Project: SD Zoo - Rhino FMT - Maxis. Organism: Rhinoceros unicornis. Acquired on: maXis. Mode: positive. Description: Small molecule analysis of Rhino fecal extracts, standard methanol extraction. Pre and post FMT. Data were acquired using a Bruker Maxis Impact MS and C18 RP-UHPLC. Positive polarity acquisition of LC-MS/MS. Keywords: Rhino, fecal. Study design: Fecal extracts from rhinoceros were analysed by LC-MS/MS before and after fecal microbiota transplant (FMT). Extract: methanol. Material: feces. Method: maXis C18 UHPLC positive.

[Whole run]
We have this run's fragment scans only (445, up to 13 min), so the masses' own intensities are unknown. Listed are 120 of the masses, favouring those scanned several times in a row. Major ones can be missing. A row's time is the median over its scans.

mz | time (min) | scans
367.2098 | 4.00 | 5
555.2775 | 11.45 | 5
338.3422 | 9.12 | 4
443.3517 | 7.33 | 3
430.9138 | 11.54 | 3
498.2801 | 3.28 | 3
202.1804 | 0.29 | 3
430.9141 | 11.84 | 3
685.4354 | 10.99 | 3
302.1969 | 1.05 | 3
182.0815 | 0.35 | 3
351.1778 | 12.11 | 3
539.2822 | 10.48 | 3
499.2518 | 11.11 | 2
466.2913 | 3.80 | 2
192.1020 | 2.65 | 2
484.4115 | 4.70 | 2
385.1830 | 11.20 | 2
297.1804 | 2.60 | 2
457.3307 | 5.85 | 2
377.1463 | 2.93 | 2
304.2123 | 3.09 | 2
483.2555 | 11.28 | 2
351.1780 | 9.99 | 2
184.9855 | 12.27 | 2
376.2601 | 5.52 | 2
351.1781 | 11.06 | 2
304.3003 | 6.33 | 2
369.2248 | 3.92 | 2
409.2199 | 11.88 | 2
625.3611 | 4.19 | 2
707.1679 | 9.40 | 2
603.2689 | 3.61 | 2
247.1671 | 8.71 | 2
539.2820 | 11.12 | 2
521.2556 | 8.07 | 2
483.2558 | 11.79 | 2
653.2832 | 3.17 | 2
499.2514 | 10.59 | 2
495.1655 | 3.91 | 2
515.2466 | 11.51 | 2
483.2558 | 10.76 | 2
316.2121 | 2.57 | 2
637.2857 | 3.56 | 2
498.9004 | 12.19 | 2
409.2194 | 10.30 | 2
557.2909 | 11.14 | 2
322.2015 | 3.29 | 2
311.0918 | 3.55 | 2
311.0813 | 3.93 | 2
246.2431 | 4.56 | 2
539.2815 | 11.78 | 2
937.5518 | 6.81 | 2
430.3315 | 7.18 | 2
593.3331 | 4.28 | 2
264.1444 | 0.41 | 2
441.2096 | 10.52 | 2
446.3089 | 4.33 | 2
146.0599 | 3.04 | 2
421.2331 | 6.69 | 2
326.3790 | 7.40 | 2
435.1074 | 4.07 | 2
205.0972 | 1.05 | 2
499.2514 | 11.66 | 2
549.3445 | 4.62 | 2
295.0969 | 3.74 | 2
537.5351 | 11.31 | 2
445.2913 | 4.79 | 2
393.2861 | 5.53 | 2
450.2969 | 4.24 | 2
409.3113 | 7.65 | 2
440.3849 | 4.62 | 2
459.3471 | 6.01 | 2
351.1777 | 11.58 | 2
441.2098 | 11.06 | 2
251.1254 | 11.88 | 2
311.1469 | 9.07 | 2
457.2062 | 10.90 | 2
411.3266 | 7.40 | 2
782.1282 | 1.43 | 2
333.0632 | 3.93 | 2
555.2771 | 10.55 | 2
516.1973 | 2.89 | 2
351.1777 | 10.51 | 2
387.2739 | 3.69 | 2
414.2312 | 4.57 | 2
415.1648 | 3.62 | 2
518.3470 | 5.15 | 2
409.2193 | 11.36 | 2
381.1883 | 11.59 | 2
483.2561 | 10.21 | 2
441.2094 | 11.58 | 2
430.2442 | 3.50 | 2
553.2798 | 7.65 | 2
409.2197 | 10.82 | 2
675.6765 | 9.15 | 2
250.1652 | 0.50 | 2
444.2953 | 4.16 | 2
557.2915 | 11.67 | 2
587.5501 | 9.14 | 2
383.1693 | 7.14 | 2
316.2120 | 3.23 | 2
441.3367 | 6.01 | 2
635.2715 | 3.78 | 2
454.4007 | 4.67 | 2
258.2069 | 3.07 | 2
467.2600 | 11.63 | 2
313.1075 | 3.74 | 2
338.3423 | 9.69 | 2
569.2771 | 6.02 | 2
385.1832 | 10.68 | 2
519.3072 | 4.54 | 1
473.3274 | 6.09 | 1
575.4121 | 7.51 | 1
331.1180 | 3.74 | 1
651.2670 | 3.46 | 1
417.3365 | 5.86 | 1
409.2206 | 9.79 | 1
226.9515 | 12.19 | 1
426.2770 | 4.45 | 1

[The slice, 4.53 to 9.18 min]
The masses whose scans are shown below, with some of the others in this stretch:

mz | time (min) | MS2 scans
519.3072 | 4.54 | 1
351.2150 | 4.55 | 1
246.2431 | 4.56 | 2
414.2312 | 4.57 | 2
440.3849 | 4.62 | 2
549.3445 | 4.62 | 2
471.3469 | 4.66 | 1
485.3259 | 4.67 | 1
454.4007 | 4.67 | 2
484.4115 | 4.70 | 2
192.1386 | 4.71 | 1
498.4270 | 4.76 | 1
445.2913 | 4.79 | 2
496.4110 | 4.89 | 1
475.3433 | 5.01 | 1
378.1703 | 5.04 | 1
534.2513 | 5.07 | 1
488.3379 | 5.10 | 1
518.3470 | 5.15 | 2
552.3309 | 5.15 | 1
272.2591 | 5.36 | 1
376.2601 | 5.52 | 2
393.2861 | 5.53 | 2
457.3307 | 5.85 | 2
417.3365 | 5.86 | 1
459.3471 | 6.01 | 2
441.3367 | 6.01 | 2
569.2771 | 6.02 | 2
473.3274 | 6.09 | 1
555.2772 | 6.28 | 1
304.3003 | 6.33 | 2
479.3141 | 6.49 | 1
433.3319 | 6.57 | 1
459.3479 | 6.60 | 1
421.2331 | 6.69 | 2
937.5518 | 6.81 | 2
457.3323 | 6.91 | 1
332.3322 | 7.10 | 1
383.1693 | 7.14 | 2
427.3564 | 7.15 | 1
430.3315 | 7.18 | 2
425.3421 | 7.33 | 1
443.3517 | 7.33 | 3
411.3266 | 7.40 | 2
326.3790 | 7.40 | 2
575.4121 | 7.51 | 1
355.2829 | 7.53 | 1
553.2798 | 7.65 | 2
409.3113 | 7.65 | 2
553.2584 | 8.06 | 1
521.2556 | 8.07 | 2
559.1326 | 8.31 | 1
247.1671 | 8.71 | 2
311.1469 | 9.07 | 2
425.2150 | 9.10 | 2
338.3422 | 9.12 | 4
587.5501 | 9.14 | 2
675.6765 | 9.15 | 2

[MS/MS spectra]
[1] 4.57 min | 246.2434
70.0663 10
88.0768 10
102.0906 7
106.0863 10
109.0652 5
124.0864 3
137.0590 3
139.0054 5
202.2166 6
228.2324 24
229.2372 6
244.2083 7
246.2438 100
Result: Composition C14H32NO2+; not identified further. Confidence 1.00.
Assigned peaks: m/z 202.2166 C12H28NO+ loss of C2H4O | m/z 228.2324 C14H30NO+ loss of H2O | m/z 246.2438 C14H32NO2+ precursor

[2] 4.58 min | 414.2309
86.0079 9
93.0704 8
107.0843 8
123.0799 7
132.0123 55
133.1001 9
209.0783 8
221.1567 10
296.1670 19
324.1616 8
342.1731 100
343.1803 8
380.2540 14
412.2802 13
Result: Tentative composition C21H36NO5S+. A better scan would help confirm this. Confidence 0.72.
Assigned peaks: m/z 93.0704 C7H9+ | m/z 123.0799 C8H11O+ | m/z 132.0123 C4H6NO2S+ | m/z 221.1567 C11H25O2S+ | m/z 342.1731 C17H28NO4S+ loss of C4H8O

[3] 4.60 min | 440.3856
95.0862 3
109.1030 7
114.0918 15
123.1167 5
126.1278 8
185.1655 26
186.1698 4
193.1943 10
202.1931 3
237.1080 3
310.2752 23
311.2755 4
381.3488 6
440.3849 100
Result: Tentative composition C25H50N3O3+. Confidence 0.54.
Assigned peaks: m/z 95.0862 C7H11+ | m/z 114.0918 C6H12NO+ | m/z 123.1167 C9H15+ | m/z 126.1278 C8H16N+ | m/z 185.1655 C10H21N2O+ | m/z 310.2752 C19H36NO2+ | m/z 311.2755 C23H35+ | m/z 381.3488 C23H45N2O2+ loss of C2H5NO | m/z 440.3849 C25H50N3O3+ precursor

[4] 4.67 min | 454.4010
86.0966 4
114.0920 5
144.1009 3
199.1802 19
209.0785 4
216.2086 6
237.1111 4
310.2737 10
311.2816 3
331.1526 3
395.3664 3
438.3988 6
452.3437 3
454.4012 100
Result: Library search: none. Candidate ion formulas, none certain: C26H52N3O3+, score 0.23. Fragments with one fitting formula: 114.0920 C6H12NO+, 86.0966 C5H12N+. Possible markers: 86.0966 (leucine or isoleucine immonium).

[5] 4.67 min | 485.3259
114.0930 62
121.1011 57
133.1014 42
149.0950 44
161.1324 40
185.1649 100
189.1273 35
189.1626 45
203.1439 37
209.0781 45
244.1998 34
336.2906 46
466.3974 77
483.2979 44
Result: Tentative composition C30H45O5+.

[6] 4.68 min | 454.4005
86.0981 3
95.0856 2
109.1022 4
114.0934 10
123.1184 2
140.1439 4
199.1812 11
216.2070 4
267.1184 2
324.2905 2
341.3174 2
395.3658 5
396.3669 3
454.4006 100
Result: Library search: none. Formula: undetermined. Fragments with one fitting formula: 140.1439 C9H18N+, 109.1022 C8H13+, 95.0856 C7H11+.

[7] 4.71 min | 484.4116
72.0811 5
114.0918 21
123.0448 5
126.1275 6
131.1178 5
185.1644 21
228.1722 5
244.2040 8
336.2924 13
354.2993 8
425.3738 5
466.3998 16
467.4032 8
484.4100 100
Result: Tentative composition C27H54N3O4+. Confidence 0.60.
Assigned peaks: m/z 72.0811 C4H10N+ | m/z 114.0918 C6H12NO+ | m/z 126.1275 C8H16N+ | m/z 131.1178 C6H15N2O+ | m/z 185.1644 C10H21N2O+ | m/z 228.1722 C11H22N3O2+ | m/z 336.2924 C21H38NO2+ | m/z 354.2993 C21H40NO3+ | m/z 425.3738 C25H49N2O3+ loss of C2H5NO | m/z 466.3998 C27H52N3O3+ loss of H2O | m/z 484.4100 C27H54N3O4+ precursor

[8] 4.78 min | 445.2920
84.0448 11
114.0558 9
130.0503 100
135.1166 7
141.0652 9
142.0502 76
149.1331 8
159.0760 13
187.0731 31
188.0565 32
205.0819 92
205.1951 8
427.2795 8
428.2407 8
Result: Ion C22H41N2O7+, likely [M+H]+ of C22H40N2O7; structure open. Confidence 0.98. Likely class: Carboxylic acids and derivatives.
Assigned peaks: m/z 84.0448 C4H6NO+ | m/z 114.0558 C5H8NO2+ | m/z 130.0503 C5H8NO3+ | m/z 135.1166 C10H15+ | m/z 141.0652 C6H9N2O2+ | m/z 142.0502 C6H8NO3+ | m/z 149.1331 C11H17+ | m/z 159.0760 C6H11N2O3+ | m/z 187.0731 C7H11N2O4+ | m/z 188.0565 C7H10NO5+ | m/z 205.0819 C7H13N2O5+ | m/z 205.1951 C15H25+ | m/z 427.2795 C22H39N2O6+ loss of H2O

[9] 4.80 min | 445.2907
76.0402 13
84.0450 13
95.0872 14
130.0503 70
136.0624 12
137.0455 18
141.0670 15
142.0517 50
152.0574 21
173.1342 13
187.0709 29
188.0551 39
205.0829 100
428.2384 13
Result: Tentative composition C22H41N2O7+. Confidence 0.72. Likely class: Carboxylic acids and derivatives.
Possible structures for C22H40N2O7 [M+H]+ (probability): CC(C)(C)OC(=O)CCC(NC(=O)CCC(N)C(=O)OC(C)(C)C)C(=O)OC(C)(C)C: 0.07 | CCCCCCCCCCCCC(O)CC(=O)NCC(=O)NC(CCC(=O)O)C(=O)O (in silico): 0.04 | not listed: 0.89
Assigned peaks: m/z 76.0402 C2H6NO2+ | m/z 84.0450 C4H6NO+ | m/z 130.0503 C5H8NO3+ | m/z 137.0455 C4H9O5+ | m/z 141.0670 C6H9N2O2+ | m/z 187.0709 C7H11N2O4+ | m/z 188.0551 C7H10NO5+ | m/z 205.0829 C7H13N2O5+

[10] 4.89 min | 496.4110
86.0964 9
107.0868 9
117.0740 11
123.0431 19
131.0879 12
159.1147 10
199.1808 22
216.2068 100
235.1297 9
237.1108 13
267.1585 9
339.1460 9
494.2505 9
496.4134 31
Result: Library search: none. Formula: undetermined. Fragments with one fitting formula: 107.0868 C8H11+, 86.0964 C5H12N+.

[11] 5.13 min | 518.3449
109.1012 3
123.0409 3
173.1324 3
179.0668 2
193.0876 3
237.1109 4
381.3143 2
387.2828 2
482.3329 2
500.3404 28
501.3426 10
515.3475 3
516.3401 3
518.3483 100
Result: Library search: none. Formula: undetermined. Fragments with one fitting formula: 173.1324 C13H17+, 109.1012 C8H13+.

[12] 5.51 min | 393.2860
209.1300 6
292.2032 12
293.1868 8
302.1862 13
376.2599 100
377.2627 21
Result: [M+NH4]+ of C21H33N3O3; best candidate, uncertain: CC(C)(C)C(=O)Nc1cc(NC(=O)C(C)(C)C)cc(NC(=O)C(C)(C)C)c1. Confidence 0.67. Likely class: Benzene and substituted derivatives.
Possible structures for C21H33N3O3 [M+NH4]+ (probability): CC(C)(C)C(=O)Nc1cc(NC(=O)C(C)(C)C)cc(NC(=O)C(C)(C)C)c1: 0.67 | N-[3,5-bis(2-methylbutanoylamino)phenyl]-2-methylbutanamide, CCC(C)C(=O)Nc1cc(NC(=O)C(C)CC)cc(NC(=O)C(C)CC)c1: 0.05 | not listed: 0.28
Assigned peaks: m/z 209.1300 C11H17N2O2+ | m/z 292.2032 C16H26N3O2+ | m/z 293.1868 C16H25N2O3+ | m/z 376.2599 C21H34N3O3+ loss of NH3

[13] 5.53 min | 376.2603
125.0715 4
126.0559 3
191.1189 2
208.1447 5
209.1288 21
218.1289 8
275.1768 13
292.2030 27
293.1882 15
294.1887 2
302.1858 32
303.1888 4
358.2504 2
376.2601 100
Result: Comes out with scan 12, and together they fit one molecule, C21H33N3O3, as [M+NH4]+ there and [M+H]+ here. So this ion is probably C21H34N3O3+.
Assigned peaks: m/z 125.0715 C6H9N2O+ | m/z 126.0559 C6H8NO2+ | m/z 191.1189 C11H15N2O+ | m/z 208.1447 C11H18N3O+ | m/z 209.1288 C11H17N2O2+ | m/z 218.1289 C12H16N3O+ | m/z 275.1768 C16H23N2O2+ | m/z 292.2030 C16H26N3O2+ loss of C5H8O | m/z 293.1882 C16H25N2O3+ loss of C5H9N | m/z 302.1858 C17H24N3O2+ loss of C4H10O | m/z 358.2504 C21H32N3O2+ loss of H2O | m/z 376.2601 C21H34N3O3+ precursor

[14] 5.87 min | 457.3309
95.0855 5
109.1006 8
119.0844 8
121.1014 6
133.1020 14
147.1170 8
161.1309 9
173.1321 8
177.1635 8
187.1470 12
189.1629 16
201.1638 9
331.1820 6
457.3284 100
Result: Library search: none. Formula: undetermined. Fragments with one fitting formula: 147.1170 C11H15+, 133.1020 C10H13+, 121.1014 C9H13+, 95.0855 C7H11+.

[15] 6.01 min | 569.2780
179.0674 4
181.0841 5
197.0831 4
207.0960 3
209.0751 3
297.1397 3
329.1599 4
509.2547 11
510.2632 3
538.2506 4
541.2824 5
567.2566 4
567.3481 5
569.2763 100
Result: Tentative composition C33H37N4O5+. Confidence 0.56. Likely class: Tetrapyrroles and derivatives.
Possible structures for C33H36N4O5 [M+H]+ (probability): C=CC1C2=Cc3[nH]c(c(CCC(=O)O)c3C)C=c3[nH]c(c(C)c3CCC(=O)O)=Cc3[nH]c(c(=CO)c3C)=CC(=C1C)N2: 0.39 | C=Cc1c2[nH]c(c1C)C=C1NC(Cc3[nH]c(c(CCC(=O)O)c3C)C=c3[nH]c(c(C)c3CCC(=O)O)=C2)C(C)=C1C=O: 0.05 | not listed: 0.56
Assigned peaks: m/z 179.0674 C5H11N2O5+ | m/z 181.0841 C8H11N3O2+• | m/z 197.0831 C11H9N4+ | m/z 297.1397 C21H17N2+ | m/z 329.1599 C17H21N4O3+ | m/z 509.2547 C31H33N4O3+ loss of C2H4O2 | m/z 541.2824 C32H37N4O4+ loss of CO | m/z 569.2763 C33H37N4O5+ precursor

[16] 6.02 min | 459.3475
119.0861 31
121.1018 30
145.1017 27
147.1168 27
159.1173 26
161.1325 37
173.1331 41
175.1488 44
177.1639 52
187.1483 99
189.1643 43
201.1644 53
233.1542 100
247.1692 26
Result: Ion C29H47O4+, likely [M+H]+ of C29H46O4; structure open. Confidence 0.99. Likely class: Prenol lipids.
Assigned peaks: m/z 119.0861 C9H11+ | m/z 121.1018 C9H13+ | m/z 145.1017 C11H13+ | m/z 147.1168 C11H15+ | m/z 159.1173 C12H15+ | m/z 161.1325 C12H17+ | m/z 173.1331 C13H17+ | m/z 175.1488 C13H19+ | m/z 177.1639 C13H21+ | m/z 187.1483 C14H19+ | m/z 189.1643 C14H21+ | m/z 201.1644 C15H21+ | m/z 233.1542 C15H21O2+ | m/z 247.1692 C16H23O2+

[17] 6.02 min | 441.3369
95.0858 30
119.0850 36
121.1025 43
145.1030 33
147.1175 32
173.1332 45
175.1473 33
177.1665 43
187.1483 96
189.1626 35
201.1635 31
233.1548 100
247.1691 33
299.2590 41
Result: Elutes with scan 16, and together they fit one molecule, C29H46O4, as [M+H]+ there and [M+H-H2O]+ here. So this ion is probably C29H45O3+.
Assigned peaks: m/z 95.0858 C7H11+ | m/z 119.0850 C9H11+ | m/z 121.1025 C9H13+ | m/z 147.1175 C11H15+ | m/z 173.1332 C13H17+ | m/z 187.1483 C14H19+ | m/z 201.1635 C15H21+ | m/z 233.1548 C15H21O2+ | m/z 247.1691 C16H23O2+ | m/z 299.2590 C18H35O3+

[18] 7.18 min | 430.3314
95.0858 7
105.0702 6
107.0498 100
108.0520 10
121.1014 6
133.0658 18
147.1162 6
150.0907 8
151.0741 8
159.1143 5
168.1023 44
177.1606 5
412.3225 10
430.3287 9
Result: Tentatively CCCCCC=CCC=CCCCCCCCC(=O)NC(CO)Cc1ccc(O)cc1 or a related isomer (C27H43NO3, [M+H]+). Confidence 0.55. Likely class: Benzene and substituted derivatives.
Assigned peaks: m/z 95.0858 C7H11+ | m/z 105.0702 C8H9+ | m/z 107.0498 C7H7O+ | m/z 121.1014 C9H13+ | m/z 133.0658 C9H9O+ | m/z 147.1162 C11H15+ | m/z 168.1023 C9H14NO2+ | m/z 412.3225 C27H42NO2+ loss of H2O | m/z 430.3287 C27H44NO3+ precursor

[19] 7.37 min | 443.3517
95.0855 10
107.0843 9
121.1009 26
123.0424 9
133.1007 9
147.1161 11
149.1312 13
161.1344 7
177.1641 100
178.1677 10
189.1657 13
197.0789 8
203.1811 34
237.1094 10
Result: Ion C29H47O3+, likely [M+H]+ of C29H46O3; structure open. Confidence 0.83. Likely class: Prenol lipids.
Assigned peaks: m/z 95.0855 C7H11+ | m/z 121.1009 C9H13+ | m/z 133.1007 C10H13+ | m/z 177.1641 C13H21+ | m/z 203.1811 C15H23+

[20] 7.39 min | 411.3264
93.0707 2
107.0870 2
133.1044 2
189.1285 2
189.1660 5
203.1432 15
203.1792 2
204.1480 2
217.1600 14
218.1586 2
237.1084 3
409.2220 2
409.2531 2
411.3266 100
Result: Tentative composition C28H43O2+. Confidence 0.87.
Assigned peaks: m/z 93.0707 C7H9+ | m/z 189.1285 C13H17O+ | m/z 203.1432 C14H19O+ | m/z 203.1792 C15H23+ | m/z 217.1600 C15H21O+ | m/z 411.3266 C28H43O2+ precursor

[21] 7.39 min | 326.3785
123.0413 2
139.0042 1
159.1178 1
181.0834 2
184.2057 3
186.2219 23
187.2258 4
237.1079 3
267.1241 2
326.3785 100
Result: Tentatively Didecyl-dimethylammonium, CCCCCCCCCC[N+](C)(C)CCCCCCCCCC or a related isomer (C22H48N, [M]+). A better scan would help confirm this. Confidence 0.59.
Assigned peaks: m/z 184.2057 C12H26N+ | m/z 186.2219 C12H28N+ | m/z 326.3785 C22H48N+ precursor

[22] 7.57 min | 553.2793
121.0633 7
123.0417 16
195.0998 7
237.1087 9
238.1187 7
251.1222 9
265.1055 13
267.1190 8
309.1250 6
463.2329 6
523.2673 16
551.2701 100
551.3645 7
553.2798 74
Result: Tentative composition C30H42NaO8+. A better scan would help confirm this.

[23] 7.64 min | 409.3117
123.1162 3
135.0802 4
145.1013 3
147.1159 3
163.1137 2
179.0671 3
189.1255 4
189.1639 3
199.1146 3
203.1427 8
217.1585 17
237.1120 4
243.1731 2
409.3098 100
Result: Ion C28H41O2+, likely [M+H]+ of C28H40O2; structure open. A better scan would help confirm this. Confidence 0.89.
Possible structures for C28H40O2 [M+H]+ (probability): CC1CC(=O)CC2(C)C1CCC1(C)C2CC=C2C3=C(CCC(C)(C)C3=O)CCC21C: 0.06 | CC1(C)CC(=O)C2=C(C1)C1=CCC3C(C)(CCC4C(C)(C)C(=O)CCC43C)C1CC2: 0.05 | not listed: 0.89
Assigned peaks: m/z 123.1162 C9H15+ | m/z 135.0802 C9H11O+ | m/z 145.1013 C11H13+ | m/z 189.1639 C14H21+ | m/z 203.1427 C14H19O+ | m/z 217.1585 C15H21O+ | m/z 409.3098 C28H41O2+ precursor

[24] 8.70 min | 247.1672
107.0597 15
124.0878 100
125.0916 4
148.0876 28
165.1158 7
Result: Tentative composition C12H19N6+. Confidence 0.74.
Assigned peaks: m/z 107.0597 C6H7N2+ | m/z 124.0878 C6H10N3+ | m/z 148.0876 C8H10N3+ loss of C4H9N3

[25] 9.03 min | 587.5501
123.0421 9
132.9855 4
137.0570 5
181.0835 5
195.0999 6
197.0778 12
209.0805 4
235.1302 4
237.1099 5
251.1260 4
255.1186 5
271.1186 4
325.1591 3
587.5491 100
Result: Tentative composition C36H72N2NaO2+. Another ion of the same compound would help confirm this.

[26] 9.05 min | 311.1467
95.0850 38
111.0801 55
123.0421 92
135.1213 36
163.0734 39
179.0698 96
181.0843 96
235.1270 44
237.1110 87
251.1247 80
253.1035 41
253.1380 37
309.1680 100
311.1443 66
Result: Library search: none. Formula: undetermined. Neutral losses: C2H4O2 to 251.1247. Fragments with one fitting formula: 95.0850 C7H11+.

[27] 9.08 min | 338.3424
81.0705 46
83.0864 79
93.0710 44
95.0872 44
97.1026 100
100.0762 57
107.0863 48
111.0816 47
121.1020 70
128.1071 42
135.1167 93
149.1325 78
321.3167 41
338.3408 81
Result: Composition C22H44NO+; not identified further. Confidence 1.00. Likely class: Fatty Acyls.
Assigned peaks: m/z 81.0705 C6H9+ | m/z 83.0864 C6H11+ | m/z 93.0710 C7H9+ | m/z 100.0762 C5H10NO+ | m/z 107.0863 C8H11+ | m/z 111.0816 C7H11O+ | m/z 121.1020 C9H13+ | m/z 128.1071 C7H14NO+ | m/z 135.1167 C10H15+ | m/z 149.1325 C11H17+ | m/z 321.3167 C22H41O+ loss of NH3 | m/z 338.3408 C22H44NO+ precursor

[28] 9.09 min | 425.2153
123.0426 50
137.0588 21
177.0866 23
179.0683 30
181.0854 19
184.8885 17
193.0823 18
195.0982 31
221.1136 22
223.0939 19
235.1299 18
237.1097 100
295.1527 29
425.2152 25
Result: Ion C20H34NaO8+, likely [M+Na]+ of C20H34O8; structure open. Confidence 0.89.
Assigned peaks: m/z 179.0683 C8H12NaO3+ | m/z 181.0854 C10H13O3+ | m/z 223.0939 C10H16NaO4+ | m/z 235.1299 C12H20NaO3+ | m/z 295.1527 C14H24NaO5+

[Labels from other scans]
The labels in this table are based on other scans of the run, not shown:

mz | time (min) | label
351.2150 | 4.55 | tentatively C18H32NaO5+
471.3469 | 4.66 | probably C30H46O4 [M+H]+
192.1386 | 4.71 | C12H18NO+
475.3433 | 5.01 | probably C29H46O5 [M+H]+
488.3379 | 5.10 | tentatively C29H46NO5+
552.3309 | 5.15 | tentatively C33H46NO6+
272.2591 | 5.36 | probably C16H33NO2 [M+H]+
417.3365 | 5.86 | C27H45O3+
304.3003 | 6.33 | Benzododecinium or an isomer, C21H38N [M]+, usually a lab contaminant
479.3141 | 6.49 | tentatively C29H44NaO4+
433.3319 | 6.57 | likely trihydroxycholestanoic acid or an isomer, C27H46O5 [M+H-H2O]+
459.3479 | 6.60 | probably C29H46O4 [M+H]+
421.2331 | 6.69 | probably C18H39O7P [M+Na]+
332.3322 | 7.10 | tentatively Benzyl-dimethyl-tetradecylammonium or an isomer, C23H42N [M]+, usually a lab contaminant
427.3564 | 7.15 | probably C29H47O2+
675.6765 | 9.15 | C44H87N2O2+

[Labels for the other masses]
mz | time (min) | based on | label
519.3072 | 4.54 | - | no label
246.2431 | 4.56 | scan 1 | C14H32NO2+
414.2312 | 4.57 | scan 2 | tentatively C21H36NO5S+
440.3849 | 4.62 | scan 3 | tentatively C25H50N3O3+
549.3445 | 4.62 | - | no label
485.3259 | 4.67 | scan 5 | tentatively C30H45O5+
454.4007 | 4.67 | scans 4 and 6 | no label
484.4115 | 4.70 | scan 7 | tentatively C27H54N3O4+
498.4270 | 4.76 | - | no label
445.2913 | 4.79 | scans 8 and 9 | probably C22H40N2O7 [M+H]+
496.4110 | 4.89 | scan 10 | no label
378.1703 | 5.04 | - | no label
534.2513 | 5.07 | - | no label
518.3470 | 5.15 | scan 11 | no label
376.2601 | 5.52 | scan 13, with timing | probably [M+H]+ of the molecule that gives 393.2861 (C21H33N3O3), usually a lab contaminant
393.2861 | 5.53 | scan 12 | tentatively CC(C)(C)C(=O)Nc1cc(NC(=O)C(C)(C)C)cc(NC(=O)C(C)(C)C)c1, C21H33N3O3 [M+NH4]+, usually a lab contaminant
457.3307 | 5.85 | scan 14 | no label
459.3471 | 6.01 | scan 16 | probably C29H46O4 [M+H]+
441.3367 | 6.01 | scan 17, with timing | probably [M+H-H2O]+ of the molecule that gives 459.3471 (C29H46O4)
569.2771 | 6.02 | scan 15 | tentatively C33H37N4O5+
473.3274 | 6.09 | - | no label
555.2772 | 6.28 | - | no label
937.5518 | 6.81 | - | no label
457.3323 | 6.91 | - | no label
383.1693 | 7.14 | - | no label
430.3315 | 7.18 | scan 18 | tentatively CCCCCC=CCC=CCCCCCCCC(=O)NC(CO)Cc1ccc(O)cc1 or an isomer, C27H43NO3 [M+H]+
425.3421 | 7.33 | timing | probably [M+H-H2O]+ of the molecule that gives 443.3517 (C29H46O3)
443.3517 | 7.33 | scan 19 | probably C29H46O3 [M+H]+
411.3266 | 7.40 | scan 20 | tentatively C28H43O2+
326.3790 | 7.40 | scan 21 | tentatively Didecyl-dimethylammonium or an isomer, C22H48N [M]+, usually a lab contaminant
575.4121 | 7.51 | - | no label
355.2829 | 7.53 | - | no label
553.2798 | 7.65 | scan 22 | tentatively C30H42NaO8+
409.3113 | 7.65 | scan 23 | probably C28H40O2 [M+H]+
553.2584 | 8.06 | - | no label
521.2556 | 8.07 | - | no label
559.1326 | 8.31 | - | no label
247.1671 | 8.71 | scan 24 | tentatively C12H19N6+
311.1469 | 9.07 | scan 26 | no label
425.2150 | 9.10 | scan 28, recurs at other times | probably C20H34O8 [M+Na]+ (perhaps background, or a peak's tail)
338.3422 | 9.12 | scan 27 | C22H44NO+
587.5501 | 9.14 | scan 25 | tentatively C36H72N2NaO2+

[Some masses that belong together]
- At 5.53 min, 2 masses probably come from one molecule, tentatively CC(C)(C)C(=O)Nc1cc(NC(=O)C(C)(C)C)cc(NC(=O)C(C)(C)C)c1 (C21H33N3O3), usually a lab contaminant: 393.2861 [M+NH4]+ and 376.2601 [M+H]+.
- At 6.01 min, 2 masses probably come from one molecule, C29H46O4: 459.3471 [M+H]+ and 441.3367 [M+H-H2O]+.
- At 7.33 min, 2 masses probably come from one molecule, C29H46O3: 443.3517 [M+H]+ and 425.3421 [M+H-H2O]+.